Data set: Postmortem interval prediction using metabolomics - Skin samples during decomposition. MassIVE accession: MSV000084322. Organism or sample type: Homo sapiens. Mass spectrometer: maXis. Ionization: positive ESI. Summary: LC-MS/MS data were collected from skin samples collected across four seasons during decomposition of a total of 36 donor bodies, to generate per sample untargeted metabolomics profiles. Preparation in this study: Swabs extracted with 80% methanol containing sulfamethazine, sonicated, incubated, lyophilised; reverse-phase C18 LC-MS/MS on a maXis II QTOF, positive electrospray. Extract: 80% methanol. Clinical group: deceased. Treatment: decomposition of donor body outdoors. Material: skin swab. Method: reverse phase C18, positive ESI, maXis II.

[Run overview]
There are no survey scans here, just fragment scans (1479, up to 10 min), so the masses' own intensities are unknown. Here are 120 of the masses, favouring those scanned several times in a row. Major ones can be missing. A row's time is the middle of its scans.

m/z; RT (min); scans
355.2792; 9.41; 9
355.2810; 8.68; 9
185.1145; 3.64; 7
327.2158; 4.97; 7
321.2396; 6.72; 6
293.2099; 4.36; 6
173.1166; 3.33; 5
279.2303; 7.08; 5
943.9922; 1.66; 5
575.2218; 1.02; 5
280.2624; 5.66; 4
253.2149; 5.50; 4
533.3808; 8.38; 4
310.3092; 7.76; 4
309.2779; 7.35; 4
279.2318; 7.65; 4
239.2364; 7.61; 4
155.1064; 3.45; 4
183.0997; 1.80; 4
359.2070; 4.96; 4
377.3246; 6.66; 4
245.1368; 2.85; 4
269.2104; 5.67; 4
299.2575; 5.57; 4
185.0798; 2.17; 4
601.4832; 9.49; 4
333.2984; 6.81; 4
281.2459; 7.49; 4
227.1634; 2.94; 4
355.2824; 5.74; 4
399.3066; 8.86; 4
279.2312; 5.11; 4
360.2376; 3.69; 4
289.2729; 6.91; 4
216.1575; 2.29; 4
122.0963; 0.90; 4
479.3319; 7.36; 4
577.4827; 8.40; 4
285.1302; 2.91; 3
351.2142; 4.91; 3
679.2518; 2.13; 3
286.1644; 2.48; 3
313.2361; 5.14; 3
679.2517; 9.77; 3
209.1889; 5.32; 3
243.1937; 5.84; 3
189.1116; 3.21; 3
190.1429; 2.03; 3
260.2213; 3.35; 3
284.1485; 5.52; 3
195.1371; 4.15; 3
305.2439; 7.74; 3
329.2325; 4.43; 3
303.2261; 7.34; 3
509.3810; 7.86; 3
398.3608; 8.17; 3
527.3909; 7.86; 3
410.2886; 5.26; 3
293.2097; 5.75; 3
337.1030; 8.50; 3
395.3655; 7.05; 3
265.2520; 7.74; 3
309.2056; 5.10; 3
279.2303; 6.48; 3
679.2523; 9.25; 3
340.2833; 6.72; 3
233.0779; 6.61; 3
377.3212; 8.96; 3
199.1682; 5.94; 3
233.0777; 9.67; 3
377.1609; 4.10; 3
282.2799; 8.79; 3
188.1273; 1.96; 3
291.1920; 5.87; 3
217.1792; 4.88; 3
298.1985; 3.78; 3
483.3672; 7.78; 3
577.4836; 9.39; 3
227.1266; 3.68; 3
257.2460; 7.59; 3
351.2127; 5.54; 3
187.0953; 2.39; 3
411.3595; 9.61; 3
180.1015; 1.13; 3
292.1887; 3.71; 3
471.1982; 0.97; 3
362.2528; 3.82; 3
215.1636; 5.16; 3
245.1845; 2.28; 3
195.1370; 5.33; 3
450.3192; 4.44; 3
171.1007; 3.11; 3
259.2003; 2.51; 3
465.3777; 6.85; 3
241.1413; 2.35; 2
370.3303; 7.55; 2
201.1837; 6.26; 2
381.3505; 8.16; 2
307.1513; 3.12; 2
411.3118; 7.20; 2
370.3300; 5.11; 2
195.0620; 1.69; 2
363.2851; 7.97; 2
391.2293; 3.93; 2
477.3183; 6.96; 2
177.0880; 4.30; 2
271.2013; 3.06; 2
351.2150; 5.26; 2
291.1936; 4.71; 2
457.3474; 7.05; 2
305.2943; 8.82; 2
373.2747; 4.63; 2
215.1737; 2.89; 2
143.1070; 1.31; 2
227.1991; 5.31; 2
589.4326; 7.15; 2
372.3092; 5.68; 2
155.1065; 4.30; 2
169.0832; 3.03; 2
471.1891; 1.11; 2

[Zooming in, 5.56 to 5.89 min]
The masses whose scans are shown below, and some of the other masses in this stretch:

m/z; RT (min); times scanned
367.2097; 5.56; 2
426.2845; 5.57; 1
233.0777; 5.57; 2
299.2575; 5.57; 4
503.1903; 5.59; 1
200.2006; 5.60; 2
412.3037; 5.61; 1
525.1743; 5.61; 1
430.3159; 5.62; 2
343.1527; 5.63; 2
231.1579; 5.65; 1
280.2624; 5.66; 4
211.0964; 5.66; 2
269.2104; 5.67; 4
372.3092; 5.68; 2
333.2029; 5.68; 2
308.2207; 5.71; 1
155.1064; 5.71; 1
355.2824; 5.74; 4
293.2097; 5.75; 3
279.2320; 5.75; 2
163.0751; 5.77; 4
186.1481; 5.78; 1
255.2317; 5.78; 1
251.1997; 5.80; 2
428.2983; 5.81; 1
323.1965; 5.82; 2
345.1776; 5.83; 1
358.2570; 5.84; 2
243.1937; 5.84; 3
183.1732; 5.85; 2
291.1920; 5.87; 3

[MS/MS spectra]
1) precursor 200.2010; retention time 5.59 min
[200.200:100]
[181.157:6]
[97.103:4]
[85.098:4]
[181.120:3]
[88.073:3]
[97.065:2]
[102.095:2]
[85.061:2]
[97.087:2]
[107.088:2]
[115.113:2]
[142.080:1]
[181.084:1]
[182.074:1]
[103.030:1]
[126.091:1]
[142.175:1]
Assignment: Tentative composition C12H26NO+. A better scan would help confirm this.

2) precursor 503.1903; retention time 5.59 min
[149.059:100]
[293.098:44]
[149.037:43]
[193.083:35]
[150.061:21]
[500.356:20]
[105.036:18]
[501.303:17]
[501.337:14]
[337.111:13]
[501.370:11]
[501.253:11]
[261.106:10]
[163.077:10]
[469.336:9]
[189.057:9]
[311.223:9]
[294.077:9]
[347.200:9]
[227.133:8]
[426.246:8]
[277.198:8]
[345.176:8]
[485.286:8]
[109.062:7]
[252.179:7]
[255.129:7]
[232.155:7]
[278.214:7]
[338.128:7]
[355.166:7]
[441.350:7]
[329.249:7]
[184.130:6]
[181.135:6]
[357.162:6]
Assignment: Ion formula C26H31O10+; adduct and structure open. A better scan would help confirm this.

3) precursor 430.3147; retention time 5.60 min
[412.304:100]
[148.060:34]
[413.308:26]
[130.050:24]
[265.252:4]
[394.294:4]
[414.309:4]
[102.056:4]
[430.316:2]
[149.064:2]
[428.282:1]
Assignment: Likely formula C23H43NO6 ([M+H]+, ion C23H44NO6+).
Peak formulas, by exact mass: 130.050: C5H8NO3+ | 148.060: C5H10NO4+ | 265.252: C18H33O+ | 394.294: C23H40NO4+ loss of 2 H2O | 412.304: C23H42NO5+ loss of H2O | 430.316: C23H44NO6+ (precursor)

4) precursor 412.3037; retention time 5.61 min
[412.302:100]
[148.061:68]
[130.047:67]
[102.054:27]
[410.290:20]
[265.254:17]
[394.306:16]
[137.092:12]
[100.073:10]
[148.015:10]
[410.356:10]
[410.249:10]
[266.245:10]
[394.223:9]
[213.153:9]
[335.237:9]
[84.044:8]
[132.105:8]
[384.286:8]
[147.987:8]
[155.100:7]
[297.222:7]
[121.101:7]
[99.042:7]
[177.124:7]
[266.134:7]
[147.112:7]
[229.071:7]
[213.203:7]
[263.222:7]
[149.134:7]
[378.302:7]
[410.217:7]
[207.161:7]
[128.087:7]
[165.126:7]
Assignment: Elutes with scan 3, and the two masses fit one molecule, C23H43NO6, as [M+H]+ there and [M+H-H2O]+ here. That would make the ion C23H42NO5+.

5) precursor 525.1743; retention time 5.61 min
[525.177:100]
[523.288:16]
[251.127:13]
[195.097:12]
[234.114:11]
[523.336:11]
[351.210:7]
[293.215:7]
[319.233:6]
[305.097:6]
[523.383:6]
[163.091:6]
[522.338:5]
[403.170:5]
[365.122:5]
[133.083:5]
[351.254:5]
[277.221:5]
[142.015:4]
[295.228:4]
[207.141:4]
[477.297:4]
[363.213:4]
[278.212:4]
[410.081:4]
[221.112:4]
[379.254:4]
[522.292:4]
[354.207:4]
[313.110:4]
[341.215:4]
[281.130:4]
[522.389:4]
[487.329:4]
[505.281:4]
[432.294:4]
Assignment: Ion formula C26H30NaO10+; adduct and structure open. Another ion of the same compound would help confirm this.

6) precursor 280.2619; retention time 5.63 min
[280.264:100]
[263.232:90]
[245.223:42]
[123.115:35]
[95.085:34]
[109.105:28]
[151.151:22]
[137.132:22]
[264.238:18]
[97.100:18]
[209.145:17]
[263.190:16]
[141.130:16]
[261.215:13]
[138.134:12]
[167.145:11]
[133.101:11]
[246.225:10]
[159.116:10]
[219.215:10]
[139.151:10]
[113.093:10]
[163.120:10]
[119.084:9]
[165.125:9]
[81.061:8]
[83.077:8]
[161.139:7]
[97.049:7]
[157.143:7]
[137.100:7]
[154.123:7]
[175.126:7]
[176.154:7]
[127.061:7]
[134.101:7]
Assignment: Tentative composition C18H34NO+.

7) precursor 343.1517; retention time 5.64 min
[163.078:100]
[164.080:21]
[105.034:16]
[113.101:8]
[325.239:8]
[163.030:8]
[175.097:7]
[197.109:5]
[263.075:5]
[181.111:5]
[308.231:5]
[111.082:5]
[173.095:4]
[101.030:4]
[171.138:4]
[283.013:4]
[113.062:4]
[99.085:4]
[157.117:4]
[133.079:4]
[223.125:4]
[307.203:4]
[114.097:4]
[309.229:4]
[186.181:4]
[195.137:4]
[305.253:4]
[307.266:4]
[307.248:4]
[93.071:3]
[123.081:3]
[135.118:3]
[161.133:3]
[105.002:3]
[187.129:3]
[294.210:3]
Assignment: Tentative composition C20H23O5+. Much of the strong signal is not assigned to this ion.

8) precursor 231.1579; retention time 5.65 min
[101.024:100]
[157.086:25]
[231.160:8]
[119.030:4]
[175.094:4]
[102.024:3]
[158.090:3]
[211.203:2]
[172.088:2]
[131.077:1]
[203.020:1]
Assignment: Likely Dibutyl succinate, CCCCOC(=O)CCC(=O)OCCCC (C12H22O4, [M+H]+).
Ranked candidates for C12H22O4 [M+H]+: Dibutyl succinate, CCCCOC(=O)CCC(=O)OCCCC: 82% | not listed: 18%
Peak formulas, by exact mass: 101.024: C4H5O3+ | 157.086: C8H13O3+ (*C(=O)CCC(=O)OCCCC) | 231.160: C12H23O4+ (precursor)

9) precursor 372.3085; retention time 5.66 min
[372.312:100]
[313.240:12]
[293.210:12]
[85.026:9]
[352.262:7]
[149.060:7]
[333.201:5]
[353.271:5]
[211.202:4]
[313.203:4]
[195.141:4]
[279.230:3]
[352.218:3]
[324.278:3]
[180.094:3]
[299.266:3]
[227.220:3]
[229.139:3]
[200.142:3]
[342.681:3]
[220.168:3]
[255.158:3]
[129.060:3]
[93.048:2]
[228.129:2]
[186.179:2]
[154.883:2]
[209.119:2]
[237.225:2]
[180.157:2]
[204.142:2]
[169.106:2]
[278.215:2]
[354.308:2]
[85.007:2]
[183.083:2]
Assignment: Tentative composition C21H42NO4+. Another ion of the same compound would help confirm this.

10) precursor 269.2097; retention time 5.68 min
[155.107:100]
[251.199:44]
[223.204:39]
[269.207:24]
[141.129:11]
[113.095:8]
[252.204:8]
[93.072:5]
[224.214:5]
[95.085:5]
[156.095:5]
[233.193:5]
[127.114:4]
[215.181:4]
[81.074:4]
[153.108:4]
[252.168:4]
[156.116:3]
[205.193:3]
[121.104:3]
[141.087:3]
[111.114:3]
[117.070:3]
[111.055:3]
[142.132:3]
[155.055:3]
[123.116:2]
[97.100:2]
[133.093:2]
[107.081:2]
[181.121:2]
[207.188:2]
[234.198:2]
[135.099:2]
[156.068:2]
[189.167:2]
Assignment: Ion formula C16H29O3+; adduct and structure open.
Peak formulas, by exact mass: 93.072: C7H9+ | 95.085: C7H11+ | 113.095: C7H13O+ | 141.129: C9H17O+ | 155.107: C9H15O2+ | 223.204: C15H27O+ loss of CH2O2 | 233.193: C16H25O+ loss of 2 H2O | 251.199: C16H27O2+ loss of H2O

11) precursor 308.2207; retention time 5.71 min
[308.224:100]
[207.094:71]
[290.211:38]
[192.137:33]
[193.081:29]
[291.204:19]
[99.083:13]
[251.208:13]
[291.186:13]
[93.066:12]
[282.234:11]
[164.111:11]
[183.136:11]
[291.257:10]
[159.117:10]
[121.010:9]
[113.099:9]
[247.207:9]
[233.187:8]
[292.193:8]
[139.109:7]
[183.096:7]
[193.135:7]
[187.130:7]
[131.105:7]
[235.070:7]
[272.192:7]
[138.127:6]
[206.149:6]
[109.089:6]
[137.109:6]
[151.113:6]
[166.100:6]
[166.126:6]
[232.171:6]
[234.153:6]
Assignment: Ion formula C18H30NO3+; adduct and structure open. A better scan would help confirm this.

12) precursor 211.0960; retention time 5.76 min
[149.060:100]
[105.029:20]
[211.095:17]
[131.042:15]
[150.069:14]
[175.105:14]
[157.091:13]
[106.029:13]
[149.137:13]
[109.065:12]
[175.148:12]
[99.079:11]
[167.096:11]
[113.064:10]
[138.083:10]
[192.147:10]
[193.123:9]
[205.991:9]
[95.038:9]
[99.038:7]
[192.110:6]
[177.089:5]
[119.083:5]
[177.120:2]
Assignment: Likely formula C11H14O4 ([M+H]+, ion C11H15O4+). A better scan would help confirm this.
Ranked candidates for C11H14O4 [M+H]+: 2-(2-Hydroxyethoxy)ethyl benzoate, O=C(OCCOCCO)c1ccccc1: 22% | 2-(methoxymethoxy)ethyl benzoate, COCOCCOC(=O)c1ccccc1: 4% | not listed: 74%
Peak formulas, by exact mass: 99.079: C6H11O+ | 109.065: C7H9O+ | 149.060: C9H9O2+ loss of C2H6O2 | 211.095: C11H15O4+ (precursor)

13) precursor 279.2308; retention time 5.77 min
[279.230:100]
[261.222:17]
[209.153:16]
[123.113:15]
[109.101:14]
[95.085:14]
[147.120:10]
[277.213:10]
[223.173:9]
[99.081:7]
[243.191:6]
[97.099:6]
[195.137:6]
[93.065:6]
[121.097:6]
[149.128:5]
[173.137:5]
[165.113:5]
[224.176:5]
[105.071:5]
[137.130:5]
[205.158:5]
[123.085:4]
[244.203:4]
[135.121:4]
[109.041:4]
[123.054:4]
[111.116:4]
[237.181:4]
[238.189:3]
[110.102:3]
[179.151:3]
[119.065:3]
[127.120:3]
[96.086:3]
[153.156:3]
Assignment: Tentatively the lipid FA 18:3 (C18H30O2, [M+H]+).

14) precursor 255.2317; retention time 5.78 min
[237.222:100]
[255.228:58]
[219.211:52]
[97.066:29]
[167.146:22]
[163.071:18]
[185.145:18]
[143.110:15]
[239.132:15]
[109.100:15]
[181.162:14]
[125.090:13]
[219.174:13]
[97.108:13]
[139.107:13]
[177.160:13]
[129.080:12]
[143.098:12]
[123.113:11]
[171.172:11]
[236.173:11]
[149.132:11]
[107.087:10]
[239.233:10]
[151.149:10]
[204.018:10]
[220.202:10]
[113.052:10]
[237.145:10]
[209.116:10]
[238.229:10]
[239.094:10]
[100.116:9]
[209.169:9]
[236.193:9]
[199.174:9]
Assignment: Precursor loses H2O to 237.222, 2 H2O to 219.211. Tentative formulas, best first: C16H31O2+ 0.75. If C16H31O2+: assigned ions: 237.222 C16H29O+, 219.211 C16H27+, 151.149 C11H19+, 109.100 C8H13+, 107.087 C8H11+, 97.066 C6H9O+. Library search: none.

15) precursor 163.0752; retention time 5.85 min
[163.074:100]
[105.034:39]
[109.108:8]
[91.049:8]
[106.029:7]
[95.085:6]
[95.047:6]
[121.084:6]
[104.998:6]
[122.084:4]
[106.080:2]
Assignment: Likely formula C10H10O2 ([M+H]+, ion C10H11O2+).
Ranked candidates for C10H10O2 [M+H]+: Benzoylacetone, CC(=O)CC(=O)c1ccccc1: 27% | Allyl benzoate, C=CCOC(=O)c1ccccc1: 14% | 1-(7-methoxycyclohepta-1,3,4,6-tetraen-1-yl)ethanone, COC1=CC=C=CC=C1C(C)=O: 12% | not listed: 47%
Peak formulas, by exact mass: 105.034: C7H5O+ loss of C3H6O | 163.074: C10H11O2+ (precursor)

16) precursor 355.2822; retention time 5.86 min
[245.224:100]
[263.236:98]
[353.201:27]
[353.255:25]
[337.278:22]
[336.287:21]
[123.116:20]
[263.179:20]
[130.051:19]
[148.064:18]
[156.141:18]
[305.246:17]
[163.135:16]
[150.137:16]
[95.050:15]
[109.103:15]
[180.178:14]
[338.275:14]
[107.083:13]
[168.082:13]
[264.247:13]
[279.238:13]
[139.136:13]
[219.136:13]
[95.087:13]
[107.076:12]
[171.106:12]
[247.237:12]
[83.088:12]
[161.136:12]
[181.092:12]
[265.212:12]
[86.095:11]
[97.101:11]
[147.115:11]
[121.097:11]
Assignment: By mass alone: 97.101 C7H13+, 95.087 C7H11+. No formula scored well. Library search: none.

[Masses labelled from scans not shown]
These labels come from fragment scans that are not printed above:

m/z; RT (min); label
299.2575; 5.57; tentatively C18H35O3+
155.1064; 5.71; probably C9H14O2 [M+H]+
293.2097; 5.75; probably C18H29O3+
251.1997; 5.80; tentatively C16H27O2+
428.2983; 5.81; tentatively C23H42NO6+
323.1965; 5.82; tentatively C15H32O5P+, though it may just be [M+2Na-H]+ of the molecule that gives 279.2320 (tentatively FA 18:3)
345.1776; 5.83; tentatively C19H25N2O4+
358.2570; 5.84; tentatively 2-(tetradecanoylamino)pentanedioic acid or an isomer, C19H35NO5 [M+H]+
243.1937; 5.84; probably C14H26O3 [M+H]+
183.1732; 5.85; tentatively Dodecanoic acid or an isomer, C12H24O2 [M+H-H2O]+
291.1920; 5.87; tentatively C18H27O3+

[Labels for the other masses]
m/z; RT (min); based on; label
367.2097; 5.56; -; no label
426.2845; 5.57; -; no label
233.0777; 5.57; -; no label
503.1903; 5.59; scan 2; probably C26H31O10+
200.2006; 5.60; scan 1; tentatively C12H26NO+
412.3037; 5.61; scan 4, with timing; probably [M+H-H2O]+ of the molecule that gives 430.3159 (C23H43NO6)
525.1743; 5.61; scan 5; probably C26H30NaO10+
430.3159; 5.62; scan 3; probably C23H43NO6 [M+H]+
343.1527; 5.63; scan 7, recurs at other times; tentatively C20H23O5+ (the spectrum may be mixed) (perhaps background, or a peak's tail)
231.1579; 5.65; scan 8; likely Dibutyl succinate, C12H22O4 [M+H]+, usually a lab contaminant
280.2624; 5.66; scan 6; tentatively C18H34NO+
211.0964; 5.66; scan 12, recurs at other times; probably C11H14O4 [M+H]+ (perhaps background, or a peak's tail)
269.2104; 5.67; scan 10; C16H29O3+
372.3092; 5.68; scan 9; tentatively C21H42NO4+
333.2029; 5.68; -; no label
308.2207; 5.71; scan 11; probably C18H30NO3+
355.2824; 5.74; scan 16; no label
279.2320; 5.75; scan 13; tentatively FA 18:3, C18H30O2 [M+H]+
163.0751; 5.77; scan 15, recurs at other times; probably C10H10O2 [M+H]+ (perhaps background, or a peak's tail)
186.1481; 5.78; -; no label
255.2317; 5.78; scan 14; no label

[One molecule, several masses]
- At 5.62 min, 2 masses probably come from one molecule, C23H43NO6: 430.3159 [M+H]+ and 412.3037 [M+H-H2O]+.